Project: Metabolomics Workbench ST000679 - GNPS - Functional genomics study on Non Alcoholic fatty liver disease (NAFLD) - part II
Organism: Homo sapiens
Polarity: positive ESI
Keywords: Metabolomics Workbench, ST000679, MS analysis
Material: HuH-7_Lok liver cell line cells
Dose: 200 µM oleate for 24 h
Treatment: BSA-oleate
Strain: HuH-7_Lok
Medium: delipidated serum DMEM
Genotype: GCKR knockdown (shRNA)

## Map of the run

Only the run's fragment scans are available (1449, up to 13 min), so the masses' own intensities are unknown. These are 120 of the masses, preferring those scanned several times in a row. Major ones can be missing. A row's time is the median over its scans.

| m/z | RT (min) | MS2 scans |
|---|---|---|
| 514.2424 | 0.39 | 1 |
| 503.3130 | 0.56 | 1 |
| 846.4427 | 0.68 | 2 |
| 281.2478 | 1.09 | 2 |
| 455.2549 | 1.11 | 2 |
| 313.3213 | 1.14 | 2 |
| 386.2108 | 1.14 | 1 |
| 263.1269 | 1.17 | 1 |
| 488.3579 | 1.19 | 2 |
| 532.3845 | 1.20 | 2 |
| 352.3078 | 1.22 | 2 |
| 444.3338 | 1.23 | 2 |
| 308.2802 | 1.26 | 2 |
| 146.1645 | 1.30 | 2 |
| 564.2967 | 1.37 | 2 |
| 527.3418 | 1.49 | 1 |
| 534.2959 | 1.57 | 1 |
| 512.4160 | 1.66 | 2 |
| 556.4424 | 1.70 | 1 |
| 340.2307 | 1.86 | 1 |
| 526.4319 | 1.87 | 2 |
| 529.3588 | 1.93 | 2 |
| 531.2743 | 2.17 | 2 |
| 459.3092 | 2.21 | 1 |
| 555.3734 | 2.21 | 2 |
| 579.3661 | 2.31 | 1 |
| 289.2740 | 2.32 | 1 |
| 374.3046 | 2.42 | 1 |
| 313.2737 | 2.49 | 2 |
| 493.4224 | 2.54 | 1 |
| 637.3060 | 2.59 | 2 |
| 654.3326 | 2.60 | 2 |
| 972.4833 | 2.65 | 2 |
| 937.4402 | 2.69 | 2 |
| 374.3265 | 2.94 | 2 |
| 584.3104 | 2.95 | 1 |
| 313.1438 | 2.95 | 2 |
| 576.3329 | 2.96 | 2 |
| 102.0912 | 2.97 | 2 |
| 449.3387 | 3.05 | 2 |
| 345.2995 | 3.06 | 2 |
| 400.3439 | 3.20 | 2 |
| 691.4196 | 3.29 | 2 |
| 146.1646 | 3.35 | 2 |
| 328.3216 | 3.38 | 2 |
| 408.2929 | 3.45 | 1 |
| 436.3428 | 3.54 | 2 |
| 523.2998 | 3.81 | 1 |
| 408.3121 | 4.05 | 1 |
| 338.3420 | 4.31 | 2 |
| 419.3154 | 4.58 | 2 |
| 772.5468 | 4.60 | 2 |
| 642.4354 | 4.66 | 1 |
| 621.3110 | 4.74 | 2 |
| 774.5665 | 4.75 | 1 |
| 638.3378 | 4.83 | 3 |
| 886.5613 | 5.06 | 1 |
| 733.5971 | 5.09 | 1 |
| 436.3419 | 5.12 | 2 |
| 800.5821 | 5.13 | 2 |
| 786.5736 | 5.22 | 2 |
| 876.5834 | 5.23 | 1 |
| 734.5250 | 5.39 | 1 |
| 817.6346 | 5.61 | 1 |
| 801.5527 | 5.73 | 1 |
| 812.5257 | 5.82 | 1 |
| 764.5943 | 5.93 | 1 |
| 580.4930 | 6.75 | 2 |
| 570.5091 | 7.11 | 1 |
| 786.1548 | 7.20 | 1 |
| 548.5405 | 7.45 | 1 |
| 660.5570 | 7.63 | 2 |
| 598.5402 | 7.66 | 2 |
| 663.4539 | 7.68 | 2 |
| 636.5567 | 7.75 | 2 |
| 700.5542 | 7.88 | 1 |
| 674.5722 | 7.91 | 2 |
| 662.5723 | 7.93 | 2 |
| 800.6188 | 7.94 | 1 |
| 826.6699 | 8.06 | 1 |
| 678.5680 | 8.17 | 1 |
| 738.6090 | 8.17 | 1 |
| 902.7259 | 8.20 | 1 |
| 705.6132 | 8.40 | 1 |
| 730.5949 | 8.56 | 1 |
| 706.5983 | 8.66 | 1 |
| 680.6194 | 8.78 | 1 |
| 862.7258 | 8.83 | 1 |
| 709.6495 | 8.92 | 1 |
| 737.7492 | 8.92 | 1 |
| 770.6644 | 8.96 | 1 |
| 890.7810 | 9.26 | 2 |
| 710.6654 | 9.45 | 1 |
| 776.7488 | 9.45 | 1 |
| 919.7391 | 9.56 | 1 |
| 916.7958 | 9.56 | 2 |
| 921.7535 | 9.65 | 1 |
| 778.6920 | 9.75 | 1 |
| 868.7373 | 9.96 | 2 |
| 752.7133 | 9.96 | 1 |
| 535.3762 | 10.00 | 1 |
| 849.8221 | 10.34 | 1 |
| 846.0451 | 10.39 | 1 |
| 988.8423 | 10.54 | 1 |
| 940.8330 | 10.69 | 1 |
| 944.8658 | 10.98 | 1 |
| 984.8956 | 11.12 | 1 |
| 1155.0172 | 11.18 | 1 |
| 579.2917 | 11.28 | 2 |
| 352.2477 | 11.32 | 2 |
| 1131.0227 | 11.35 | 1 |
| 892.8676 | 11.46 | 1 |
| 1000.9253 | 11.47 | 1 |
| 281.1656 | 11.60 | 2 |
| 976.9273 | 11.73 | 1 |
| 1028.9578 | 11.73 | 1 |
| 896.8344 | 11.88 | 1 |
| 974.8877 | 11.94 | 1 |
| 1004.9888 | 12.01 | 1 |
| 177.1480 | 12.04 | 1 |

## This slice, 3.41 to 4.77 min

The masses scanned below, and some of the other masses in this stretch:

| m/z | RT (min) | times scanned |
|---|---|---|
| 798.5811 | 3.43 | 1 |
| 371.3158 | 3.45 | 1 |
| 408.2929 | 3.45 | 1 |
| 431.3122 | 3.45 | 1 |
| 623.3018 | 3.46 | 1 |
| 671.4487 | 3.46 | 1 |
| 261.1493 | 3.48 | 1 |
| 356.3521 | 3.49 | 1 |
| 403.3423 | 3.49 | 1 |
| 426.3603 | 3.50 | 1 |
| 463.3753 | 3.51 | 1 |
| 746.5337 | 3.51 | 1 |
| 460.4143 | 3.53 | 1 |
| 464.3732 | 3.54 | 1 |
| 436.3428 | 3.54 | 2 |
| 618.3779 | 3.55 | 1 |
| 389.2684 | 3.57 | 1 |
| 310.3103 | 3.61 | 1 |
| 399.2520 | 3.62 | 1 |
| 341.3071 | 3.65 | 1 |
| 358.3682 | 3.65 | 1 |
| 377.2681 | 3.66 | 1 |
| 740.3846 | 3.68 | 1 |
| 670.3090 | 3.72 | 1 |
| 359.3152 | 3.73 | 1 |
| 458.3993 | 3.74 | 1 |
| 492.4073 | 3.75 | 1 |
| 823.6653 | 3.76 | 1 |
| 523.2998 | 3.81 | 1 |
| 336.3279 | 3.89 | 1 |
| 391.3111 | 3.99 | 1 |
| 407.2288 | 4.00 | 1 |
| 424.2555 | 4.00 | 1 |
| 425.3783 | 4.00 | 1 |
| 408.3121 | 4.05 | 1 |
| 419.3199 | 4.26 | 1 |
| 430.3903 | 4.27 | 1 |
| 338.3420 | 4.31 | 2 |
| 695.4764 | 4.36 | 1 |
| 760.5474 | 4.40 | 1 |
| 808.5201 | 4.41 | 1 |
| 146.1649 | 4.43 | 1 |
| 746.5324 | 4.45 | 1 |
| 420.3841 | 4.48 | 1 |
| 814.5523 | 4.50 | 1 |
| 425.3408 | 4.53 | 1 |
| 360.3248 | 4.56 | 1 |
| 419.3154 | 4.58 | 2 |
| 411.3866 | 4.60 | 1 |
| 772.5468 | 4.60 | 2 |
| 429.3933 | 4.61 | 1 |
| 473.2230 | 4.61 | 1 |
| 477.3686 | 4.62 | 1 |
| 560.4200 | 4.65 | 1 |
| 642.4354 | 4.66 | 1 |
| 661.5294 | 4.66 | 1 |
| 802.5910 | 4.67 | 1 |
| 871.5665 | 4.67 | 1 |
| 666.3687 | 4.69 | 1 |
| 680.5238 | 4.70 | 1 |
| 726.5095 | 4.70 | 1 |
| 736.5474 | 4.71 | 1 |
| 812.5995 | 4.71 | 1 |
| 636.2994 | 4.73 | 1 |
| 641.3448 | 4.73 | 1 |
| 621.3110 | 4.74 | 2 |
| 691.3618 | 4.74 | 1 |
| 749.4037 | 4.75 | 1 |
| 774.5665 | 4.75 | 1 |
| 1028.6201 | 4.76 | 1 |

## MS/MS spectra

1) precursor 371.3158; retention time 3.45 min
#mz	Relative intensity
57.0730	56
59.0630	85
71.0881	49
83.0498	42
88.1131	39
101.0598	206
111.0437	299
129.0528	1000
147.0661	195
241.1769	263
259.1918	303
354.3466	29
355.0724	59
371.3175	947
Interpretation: Composition C22H43O4+; not identified further. Another ion of the same compound would help confirm this.

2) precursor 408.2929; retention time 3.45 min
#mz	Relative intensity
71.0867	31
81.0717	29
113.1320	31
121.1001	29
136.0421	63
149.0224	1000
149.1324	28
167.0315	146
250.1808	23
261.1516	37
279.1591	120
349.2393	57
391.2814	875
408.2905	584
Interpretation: Best ion formula, uncertain: C24H42NO2S+. This scan alone may not settle the call. Some main peaks are unassigned, so the spectrum may be mixed.

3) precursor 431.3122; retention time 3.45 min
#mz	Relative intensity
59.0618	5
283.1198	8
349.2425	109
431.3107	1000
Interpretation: Best ion formula, uncertain: C25H44NaO4+. Another ion of the same compound would help confirm this.

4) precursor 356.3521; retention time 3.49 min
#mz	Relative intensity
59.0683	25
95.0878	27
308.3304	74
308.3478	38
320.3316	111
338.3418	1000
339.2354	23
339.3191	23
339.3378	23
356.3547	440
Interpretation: Likely formula C22H45NO2 ([M+H]+, ion C22H46NO2+). Confidence 0.81.
Assigned peaks: 308.3304 C21H42N+ | 320.3316 C22H42N+ | 338.3418 C22H44NO+ | 356.3547 C22H46NO2+ precursor

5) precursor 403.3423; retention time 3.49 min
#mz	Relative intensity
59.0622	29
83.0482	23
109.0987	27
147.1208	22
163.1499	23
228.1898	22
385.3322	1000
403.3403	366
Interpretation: [M+H]+ of C23H46O5; a weak lead is [3-hydroxy-2,2-bis(hydroxymethyl)propyl] octadecanoate, CCCCCCCCCCCCCCCCCC(=O)OCC(CO)(CO)CO or something close to it. Confidence 0.51. Class: Fatty Acyls.
Structure candidates for C23H46O5 [M+H]+, most likely first: [3-hydroxy-2,2-bis(hydroxymethyl)propyl] octadecanoate, CCCCCCCCCCCCCCCCCC(=O)OCC(CO)(CO)CO (22%) | CC(CCC(C(=O)OCC(CO)(CO)CO)C(C)CC(C)(C)C)CC(C)(C)C (6%) | something else (72%)
Assigned peaks: 385.3322 C23H45O4+ | 403.3403 C23H47O5+ precursor

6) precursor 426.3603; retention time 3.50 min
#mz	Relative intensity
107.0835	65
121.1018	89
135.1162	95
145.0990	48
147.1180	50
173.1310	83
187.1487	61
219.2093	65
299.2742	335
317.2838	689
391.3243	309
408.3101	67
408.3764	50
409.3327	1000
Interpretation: Likely formula C25H44O4 ([M+NH4]+, ion C25H48NO4+). Confidence 0.97. Class: Glycerolipids.
Assigned peaks: 121.1018 C9H13+ | 135.1162 C10H15+ | 187.1487 C14H19+ | 219.2093 C16H27+ | 299.2742 C22H35+ | 317.2838 C22H37O+ | 409.3327 C25H45O4+

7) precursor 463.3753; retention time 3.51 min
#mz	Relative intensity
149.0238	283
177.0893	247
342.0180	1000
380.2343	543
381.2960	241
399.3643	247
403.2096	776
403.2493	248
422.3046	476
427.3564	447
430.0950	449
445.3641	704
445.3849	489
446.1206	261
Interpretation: Losses from the precursor: H2O to 445.3641.

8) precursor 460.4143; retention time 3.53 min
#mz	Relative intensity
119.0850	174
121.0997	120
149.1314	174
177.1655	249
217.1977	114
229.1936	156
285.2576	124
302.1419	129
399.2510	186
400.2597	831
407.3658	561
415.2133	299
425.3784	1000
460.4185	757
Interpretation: Losses from the precursor: H2O + NH3 to 425.3784. Low-mass fragments fit 149.1314 C11H17+, 119.0850 C9H11+.

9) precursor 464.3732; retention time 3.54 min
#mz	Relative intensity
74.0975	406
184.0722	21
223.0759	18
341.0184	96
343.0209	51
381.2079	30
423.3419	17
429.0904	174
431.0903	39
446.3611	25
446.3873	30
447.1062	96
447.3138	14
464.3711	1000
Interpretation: Best ion formula, uncertain: C28H50NO4+. This scan alone may not settle the call.

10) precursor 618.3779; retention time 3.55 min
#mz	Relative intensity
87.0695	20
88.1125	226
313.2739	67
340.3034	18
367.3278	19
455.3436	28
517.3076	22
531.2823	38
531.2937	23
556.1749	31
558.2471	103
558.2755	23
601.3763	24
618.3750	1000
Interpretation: Low-mass fragments fit 88.1125 C5H14N+.

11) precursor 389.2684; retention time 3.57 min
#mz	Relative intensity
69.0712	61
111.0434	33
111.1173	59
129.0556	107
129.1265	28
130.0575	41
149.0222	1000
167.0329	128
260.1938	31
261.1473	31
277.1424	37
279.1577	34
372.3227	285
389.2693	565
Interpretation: [M+H]+ of C24H36O4; a weak lead is 2-O-(2-cyclohexylethyl) 1-O-octyl benzene-1,2-dicarboxylate, CCCCCCCCOC(=O)c1ccccc1C(=O)OCCC1CCCCC1 or something close to it. Confidence 0.51. Class: Benzene and substituted derivatives.
Structure candidates for C24H36O4 [M+H]+, most likely first: 2-O-(2-cyclohexylethyl) 1-O-octyl benzene-1,2-dicarboxylate, CCCCCCCCOC(=O)c1ccccc1C(=O)OCCC1CCCCC1 (14%) | 2-[(E)-hexadec-7-enoxy]carbonylbenzoic acid, CCCCCCCCC=CCCCCCCOC(=O)c1ccccc1C(=O)O (11%) | something else (75%)
Assigned peaks: 111.1173 C8H15+ | 149.0222 C8H5O3+ | 167.0329 C8H7O4+ | 389.2693 C24H37O4+ precursor

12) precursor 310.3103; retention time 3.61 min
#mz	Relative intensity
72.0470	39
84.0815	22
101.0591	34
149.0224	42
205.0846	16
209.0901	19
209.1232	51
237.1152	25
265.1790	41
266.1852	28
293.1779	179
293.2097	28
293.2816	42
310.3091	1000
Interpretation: Best ion formula, uncertain: C20H40NO+.

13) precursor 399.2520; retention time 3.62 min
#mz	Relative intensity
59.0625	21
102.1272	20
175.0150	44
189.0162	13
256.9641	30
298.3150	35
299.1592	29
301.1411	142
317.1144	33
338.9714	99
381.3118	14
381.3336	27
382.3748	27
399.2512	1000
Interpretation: Likely formula C23H36O4 ([M+Na]+, ion C23H36NaO4+).

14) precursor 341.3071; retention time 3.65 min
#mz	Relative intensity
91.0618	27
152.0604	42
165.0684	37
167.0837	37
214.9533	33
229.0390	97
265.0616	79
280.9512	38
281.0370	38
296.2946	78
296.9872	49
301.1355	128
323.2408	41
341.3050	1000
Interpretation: No confident match or formula.

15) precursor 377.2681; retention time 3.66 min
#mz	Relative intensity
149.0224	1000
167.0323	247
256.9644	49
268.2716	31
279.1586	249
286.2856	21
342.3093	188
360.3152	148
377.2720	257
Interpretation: Appears at about the same time as scan 13, and together they fit one molecule, C23H36O4, as [M+Na]+ there and [M+H]+ here. The ion is then C23H37O4+.
Structure candidates for C23H36O4 [M+H]+, most likely first: 2-O-heptan-2-yl 1-O-octyl benzene-1,2-dicarboxylate, CCCCCCCCOC(=O)c1ccccc1C(=O)OC(C)CCCCC (21%) | CCCCCCCCOC(=O)c1ccccc1C(=O)OC(C)CCC(C)C (10%) | CCCCCCCCOC(=O)c1ccccc1C(=O)OC(C(C)C)C(C)C (5%) | 2-pentadecoxycarbonylbenzoic acid, CCCCCCCCCCCCCCCOC(=O)c1ccccc1C(=O)O (5%) | something else (59%)
Assigned peaks: 149.0224 C8H5O3+ | 279.1586 C16H23O4+ | 377.2720 C23H37O4+ precursor

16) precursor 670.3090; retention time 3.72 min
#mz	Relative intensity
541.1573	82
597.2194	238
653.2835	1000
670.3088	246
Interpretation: Losses from the precursor: NH3 to 653.2835.

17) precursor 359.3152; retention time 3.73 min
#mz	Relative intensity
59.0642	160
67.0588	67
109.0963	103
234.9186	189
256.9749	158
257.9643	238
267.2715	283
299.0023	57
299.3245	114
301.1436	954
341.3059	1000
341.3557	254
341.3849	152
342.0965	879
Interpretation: Tentatively the lipid MG 18:0 (C21H42O4, [M+H]+).

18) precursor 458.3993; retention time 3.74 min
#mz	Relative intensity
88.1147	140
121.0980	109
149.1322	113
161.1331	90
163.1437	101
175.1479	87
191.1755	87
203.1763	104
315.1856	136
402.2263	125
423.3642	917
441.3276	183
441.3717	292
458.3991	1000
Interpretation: Composition C30H52NO2+; not identified further. This scan alone may not settle the call. Confidence 0.97.
Assigned peaks: 149.1322 C11H17+ | 161.1331 C12H17+ | 175.1479 C13H19+ | 423.3642 C30H47O+ | 441.3717 C30H49O2+ | 458.3991 C30H52NO2+ precursor

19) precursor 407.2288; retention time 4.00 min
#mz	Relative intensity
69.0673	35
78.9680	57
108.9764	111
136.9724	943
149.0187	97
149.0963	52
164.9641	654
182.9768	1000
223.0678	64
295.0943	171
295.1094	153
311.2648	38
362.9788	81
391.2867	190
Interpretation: Composition C20H39O4S2+; not identified further. Another ion of the same compound would help confirm this. Confidence 0.93.
Assigned peaks: 78.9680 CH3S2+ | 108.9764 C2H5OS2+ | 136.9724 C3H5O2S2+ | 149.0963 C10H13O+ | 182.9768 C4H7O4S2+

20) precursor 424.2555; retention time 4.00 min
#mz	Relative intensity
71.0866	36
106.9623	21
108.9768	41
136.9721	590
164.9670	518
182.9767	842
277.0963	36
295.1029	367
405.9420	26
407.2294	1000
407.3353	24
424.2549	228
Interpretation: Likely formula C20H38O4S2 ([M+NH4]+, ion C20H42NO4S2+). Confidence 0.95.
Structure candidates for C20H38O4S2 [M+NH4]+, most likely first: CCCCC(CC)COC(=O)CSSCC(=O)OCC(CC)CCCC (29%) | CC(C)CCCCCOC(=O)CSSCC(=O)OCCCCCC(C)C (14%) | octyl 2-[(2-octoxy-2-oxoethyl)disulfanyl]acetate, CCCCCCCCOC(=O)CSSCC(=O)OCCCCCCCC (7%) | CCCCC(C)CCOC(=O)CSSCC(=O)OCCC(C)CCCC (4%) | CC(C)CCC(C)COC(=O)CSSCC(=O)OCC(C)CCC(C)C (3%) | something else (43%)
Assigned peaks: 108.9768 C2H5OS2+ | 136.9721 C3H5O2S2+ | 164.9670 C4H5O3S2+ | 182.9767 C4H7O4S2+ | 295.1029 C12H23O4S2+ | 407.2294 C20H39O4S2+ | 424.2549 C20H42NO4S2+ precursor

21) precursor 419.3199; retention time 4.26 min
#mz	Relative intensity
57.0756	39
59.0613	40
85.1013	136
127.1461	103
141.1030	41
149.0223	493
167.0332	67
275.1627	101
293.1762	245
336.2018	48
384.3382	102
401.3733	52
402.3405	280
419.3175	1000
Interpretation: Low-mass fragments fit 141.1030 C7H13N2O+, 85.1013 C6H13+, 59.0613 C2H7N2+.

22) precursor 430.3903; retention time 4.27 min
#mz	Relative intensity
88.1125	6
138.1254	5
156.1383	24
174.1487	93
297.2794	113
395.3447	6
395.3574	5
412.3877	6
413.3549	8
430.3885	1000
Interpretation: Likely formula C25H51NO4 ([M+H]+, ion C25H52NO4+). Confidence 0.96. Class: Fatty Acyls.
Structure candidates for C25H51NO4 [M+H]+, most likely first: CCCCCCCCCCCCCCCC(=O)OC(C)CN(CC(C)O)CC(C)O (in silico) (17%) | something else (83%)
Assigned peaks: 88.1125 C5H14N+ | 156.1383 C9H18NO+ | 174.1487 C9H20NO2+ | 297.2794 C19H37O2+ | 430.3885 C25H52NO4+ precursor

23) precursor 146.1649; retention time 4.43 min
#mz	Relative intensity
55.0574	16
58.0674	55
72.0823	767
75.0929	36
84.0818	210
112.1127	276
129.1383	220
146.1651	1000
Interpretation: Best ion formula, uncertain: C7H20N3+. This spectrum alone may not be enough to confirm it. Some main peaks are unassigned, so the spectrum may be mixed.

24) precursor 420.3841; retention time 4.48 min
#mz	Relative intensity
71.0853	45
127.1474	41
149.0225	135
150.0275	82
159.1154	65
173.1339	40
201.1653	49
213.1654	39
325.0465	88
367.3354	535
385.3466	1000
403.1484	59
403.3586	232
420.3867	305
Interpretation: [M+NH4]+ of C27H46O2; a weak lead is CC(C)CCCC(C)C1CCC2C3CC4OC45CC(O)CCC5(C)C3CCC12C or something close to it. Confidence 0.62. Class: Steroids and steroid derivatives.
Assigned peaks: 71.0853 C5H11+ | 127.1474 C9H19+ | 367.3354 C27H43+ | 385.3466 C27H45O+ | 403.3586 C27H47O2+ | 420.3867 C27H50NO2+ precursor

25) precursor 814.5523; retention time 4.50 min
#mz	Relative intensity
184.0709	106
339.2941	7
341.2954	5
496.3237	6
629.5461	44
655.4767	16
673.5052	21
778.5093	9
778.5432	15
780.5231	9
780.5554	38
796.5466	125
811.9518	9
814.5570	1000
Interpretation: Best ion formula, uncertain: C44H81NO10P+. Confidence 0.83. Class: Glycerophospholipids.
Assigned peaks: 629.5461 C41H73O4+ | 673.5052 C41H69O7+ | 796.5466 C44H79NO9P+ | 814.5570 C44H81NO10P+ precursor

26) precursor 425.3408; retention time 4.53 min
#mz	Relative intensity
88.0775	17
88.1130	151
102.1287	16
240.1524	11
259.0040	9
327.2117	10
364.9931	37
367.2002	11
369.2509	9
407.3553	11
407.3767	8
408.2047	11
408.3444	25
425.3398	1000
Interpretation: Appears at about the same time as scan 24, and the two masses fit one molecule, C27H46O2, as [M+NH4]+ there and [M+Na]+ here. The ion is then C27H46NaO2+.

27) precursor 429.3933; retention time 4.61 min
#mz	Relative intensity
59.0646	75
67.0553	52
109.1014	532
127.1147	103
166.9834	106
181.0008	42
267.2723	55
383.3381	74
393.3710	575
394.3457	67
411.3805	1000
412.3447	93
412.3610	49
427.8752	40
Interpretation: Best ion formula, uncertain: C26H53O4+. Another ion of the same compound would help confirm this. Confidence 0.64.
Assigned peaks: 109.1014 C8H13+ | 393.3710 C26H49O2+ | 411.3805 C26H51O3+

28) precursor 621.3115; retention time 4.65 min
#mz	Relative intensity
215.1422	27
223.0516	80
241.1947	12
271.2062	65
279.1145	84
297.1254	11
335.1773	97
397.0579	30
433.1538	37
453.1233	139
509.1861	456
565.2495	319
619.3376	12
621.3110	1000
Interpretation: Likely formula C33H50O7P2 ([M+H]+, ion C33H51O7P2+). Confidence 0.94. Class: Benzene and substituted derivatives.
Assigned peaks: 215.1422 C15H19O+ | 223.0516 C11H12O3P+ | 271.2062 C19H27O+ | 397.0579 C17H19O7P2+ | 433.1538 C19H31O7P2+ | 453.1233 C21H27O7P2+ | 509.1861 C25H35O7P2+ | 565.2495 C29H43O7P2+ | 621.3110 C33H51O7P2+ precursor

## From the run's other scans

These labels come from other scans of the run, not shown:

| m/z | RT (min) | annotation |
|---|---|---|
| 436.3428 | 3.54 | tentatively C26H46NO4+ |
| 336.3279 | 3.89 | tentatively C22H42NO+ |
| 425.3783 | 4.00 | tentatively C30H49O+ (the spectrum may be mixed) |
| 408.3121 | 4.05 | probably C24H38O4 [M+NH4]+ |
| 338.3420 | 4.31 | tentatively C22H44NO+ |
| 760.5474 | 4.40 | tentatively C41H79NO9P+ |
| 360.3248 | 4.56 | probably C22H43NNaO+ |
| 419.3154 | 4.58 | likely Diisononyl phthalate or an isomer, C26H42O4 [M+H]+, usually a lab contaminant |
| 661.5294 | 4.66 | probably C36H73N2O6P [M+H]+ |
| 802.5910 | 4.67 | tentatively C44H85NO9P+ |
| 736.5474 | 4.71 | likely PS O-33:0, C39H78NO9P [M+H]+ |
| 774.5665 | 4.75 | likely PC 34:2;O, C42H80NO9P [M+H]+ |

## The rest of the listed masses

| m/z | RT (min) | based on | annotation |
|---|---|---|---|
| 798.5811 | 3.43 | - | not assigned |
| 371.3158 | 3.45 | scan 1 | probably C22H43O4+ |
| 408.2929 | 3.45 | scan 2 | tentatively C24H42NO2S+ (the spectrum may be mixed) |
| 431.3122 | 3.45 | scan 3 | tentatively C25H44NaO4+ |
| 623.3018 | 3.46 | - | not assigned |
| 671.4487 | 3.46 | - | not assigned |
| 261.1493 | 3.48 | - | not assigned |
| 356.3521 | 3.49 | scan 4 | probably C22H45NO2 [M+H]+ |
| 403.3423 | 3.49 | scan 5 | tentatively [3-hydroxy-2,2-bis(hydroxymethyl)propyl] octadecanoate or an isomer, C23H46O5 [M+H]+, usually a lab contaminant |
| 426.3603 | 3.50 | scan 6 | probably C25H44O4 [M+NH4]+ |
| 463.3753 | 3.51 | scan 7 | not assigned |
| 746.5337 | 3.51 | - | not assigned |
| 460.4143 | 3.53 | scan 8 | not assigned |
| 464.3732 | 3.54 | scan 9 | tentatively C28H50NO4+ |
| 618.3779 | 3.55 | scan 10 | not assigned |
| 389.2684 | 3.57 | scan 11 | tentatively 2-O-(2-cyclohexylethyl) 1-O-octyl benzene-1,2-dicarboxylate or an isomer, C24H36O4 [M+H]+, usually a lab contaminant |
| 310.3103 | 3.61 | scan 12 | tentatively C20H40NO+ |
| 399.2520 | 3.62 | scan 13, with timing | probably [M+Na]+ of the molecule that gives 377.2681 (C23H36O4) |
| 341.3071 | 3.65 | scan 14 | not assigned |
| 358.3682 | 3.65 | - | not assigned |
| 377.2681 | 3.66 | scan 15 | probably C23H36O4 [M+H]+ |
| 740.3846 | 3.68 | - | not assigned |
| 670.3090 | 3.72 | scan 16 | not assigned |
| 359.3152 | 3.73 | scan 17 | tentatively MG 18:0, C21H42O4 [M+H]+ |
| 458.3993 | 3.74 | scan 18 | probably C30H52NO2+ |
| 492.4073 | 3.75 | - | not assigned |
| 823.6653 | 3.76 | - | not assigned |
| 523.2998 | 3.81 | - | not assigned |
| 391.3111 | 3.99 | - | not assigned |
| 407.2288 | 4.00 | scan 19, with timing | probably [M+H]+ of the molecule that gives 424.2555 (C20H38O4S2) |
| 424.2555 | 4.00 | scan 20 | probably C20H38O4S2 [M+NH4]+ |
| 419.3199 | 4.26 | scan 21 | not assigned |
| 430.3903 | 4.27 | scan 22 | probably C25H51NO4 [M+H]+ |
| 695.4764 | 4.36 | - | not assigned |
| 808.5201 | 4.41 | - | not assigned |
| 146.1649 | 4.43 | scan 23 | tentatively C7H20N3+ (the spectrum may be mixed) |
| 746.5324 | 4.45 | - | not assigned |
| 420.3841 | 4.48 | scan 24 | tentatively CC(C)CCCC(C)C1CCC2C3CC4OC45CC(O)CCC5(C)C3CCC12C or an isomer, C27H46O2 [M+NH4]+ |
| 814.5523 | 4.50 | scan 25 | tentatively C44H81NO10P+ |
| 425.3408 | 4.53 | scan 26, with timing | probably [M+Na]+ of the molecule that gives 420.3841 (C27H46O2) |
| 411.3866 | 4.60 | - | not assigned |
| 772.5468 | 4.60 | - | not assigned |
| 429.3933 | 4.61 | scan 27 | tentatively C26H53O4+ |
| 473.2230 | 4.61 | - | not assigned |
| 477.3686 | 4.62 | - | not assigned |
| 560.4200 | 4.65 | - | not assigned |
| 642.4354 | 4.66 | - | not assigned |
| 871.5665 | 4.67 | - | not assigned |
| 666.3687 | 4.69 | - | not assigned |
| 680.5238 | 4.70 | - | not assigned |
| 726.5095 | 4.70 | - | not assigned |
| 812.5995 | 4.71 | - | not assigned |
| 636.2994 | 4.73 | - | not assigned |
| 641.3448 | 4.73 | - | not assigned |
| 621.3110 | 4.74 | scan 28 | probably C33H50O7P2 [M+H]+ |
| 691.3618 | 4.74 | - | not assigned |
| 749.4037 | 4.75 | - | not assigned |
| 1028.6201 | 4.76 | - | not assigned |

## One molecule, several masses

- At 3.66 min, 2 masses probably come from one molecule, C23H36O4: 377.2681 [M+H]+ and 399.2520 [M+Na]+.
- At 4.00 min, 2 masses probably come from one molecule, C20H38O4S2: 424.2555 [M+NH4]+ and 407.2288 [M+H]+.
- At 4.48 min, 2 masses probably come from one molecule, tentatively CC(C)CCCC(C)C1CCC2C3CC4OC45CC(O)CCC5(C)C3CCC12C or an isomer (C27H46O2): 420.3841 [M+NH4]+ and 425.3408 [M+Na]+.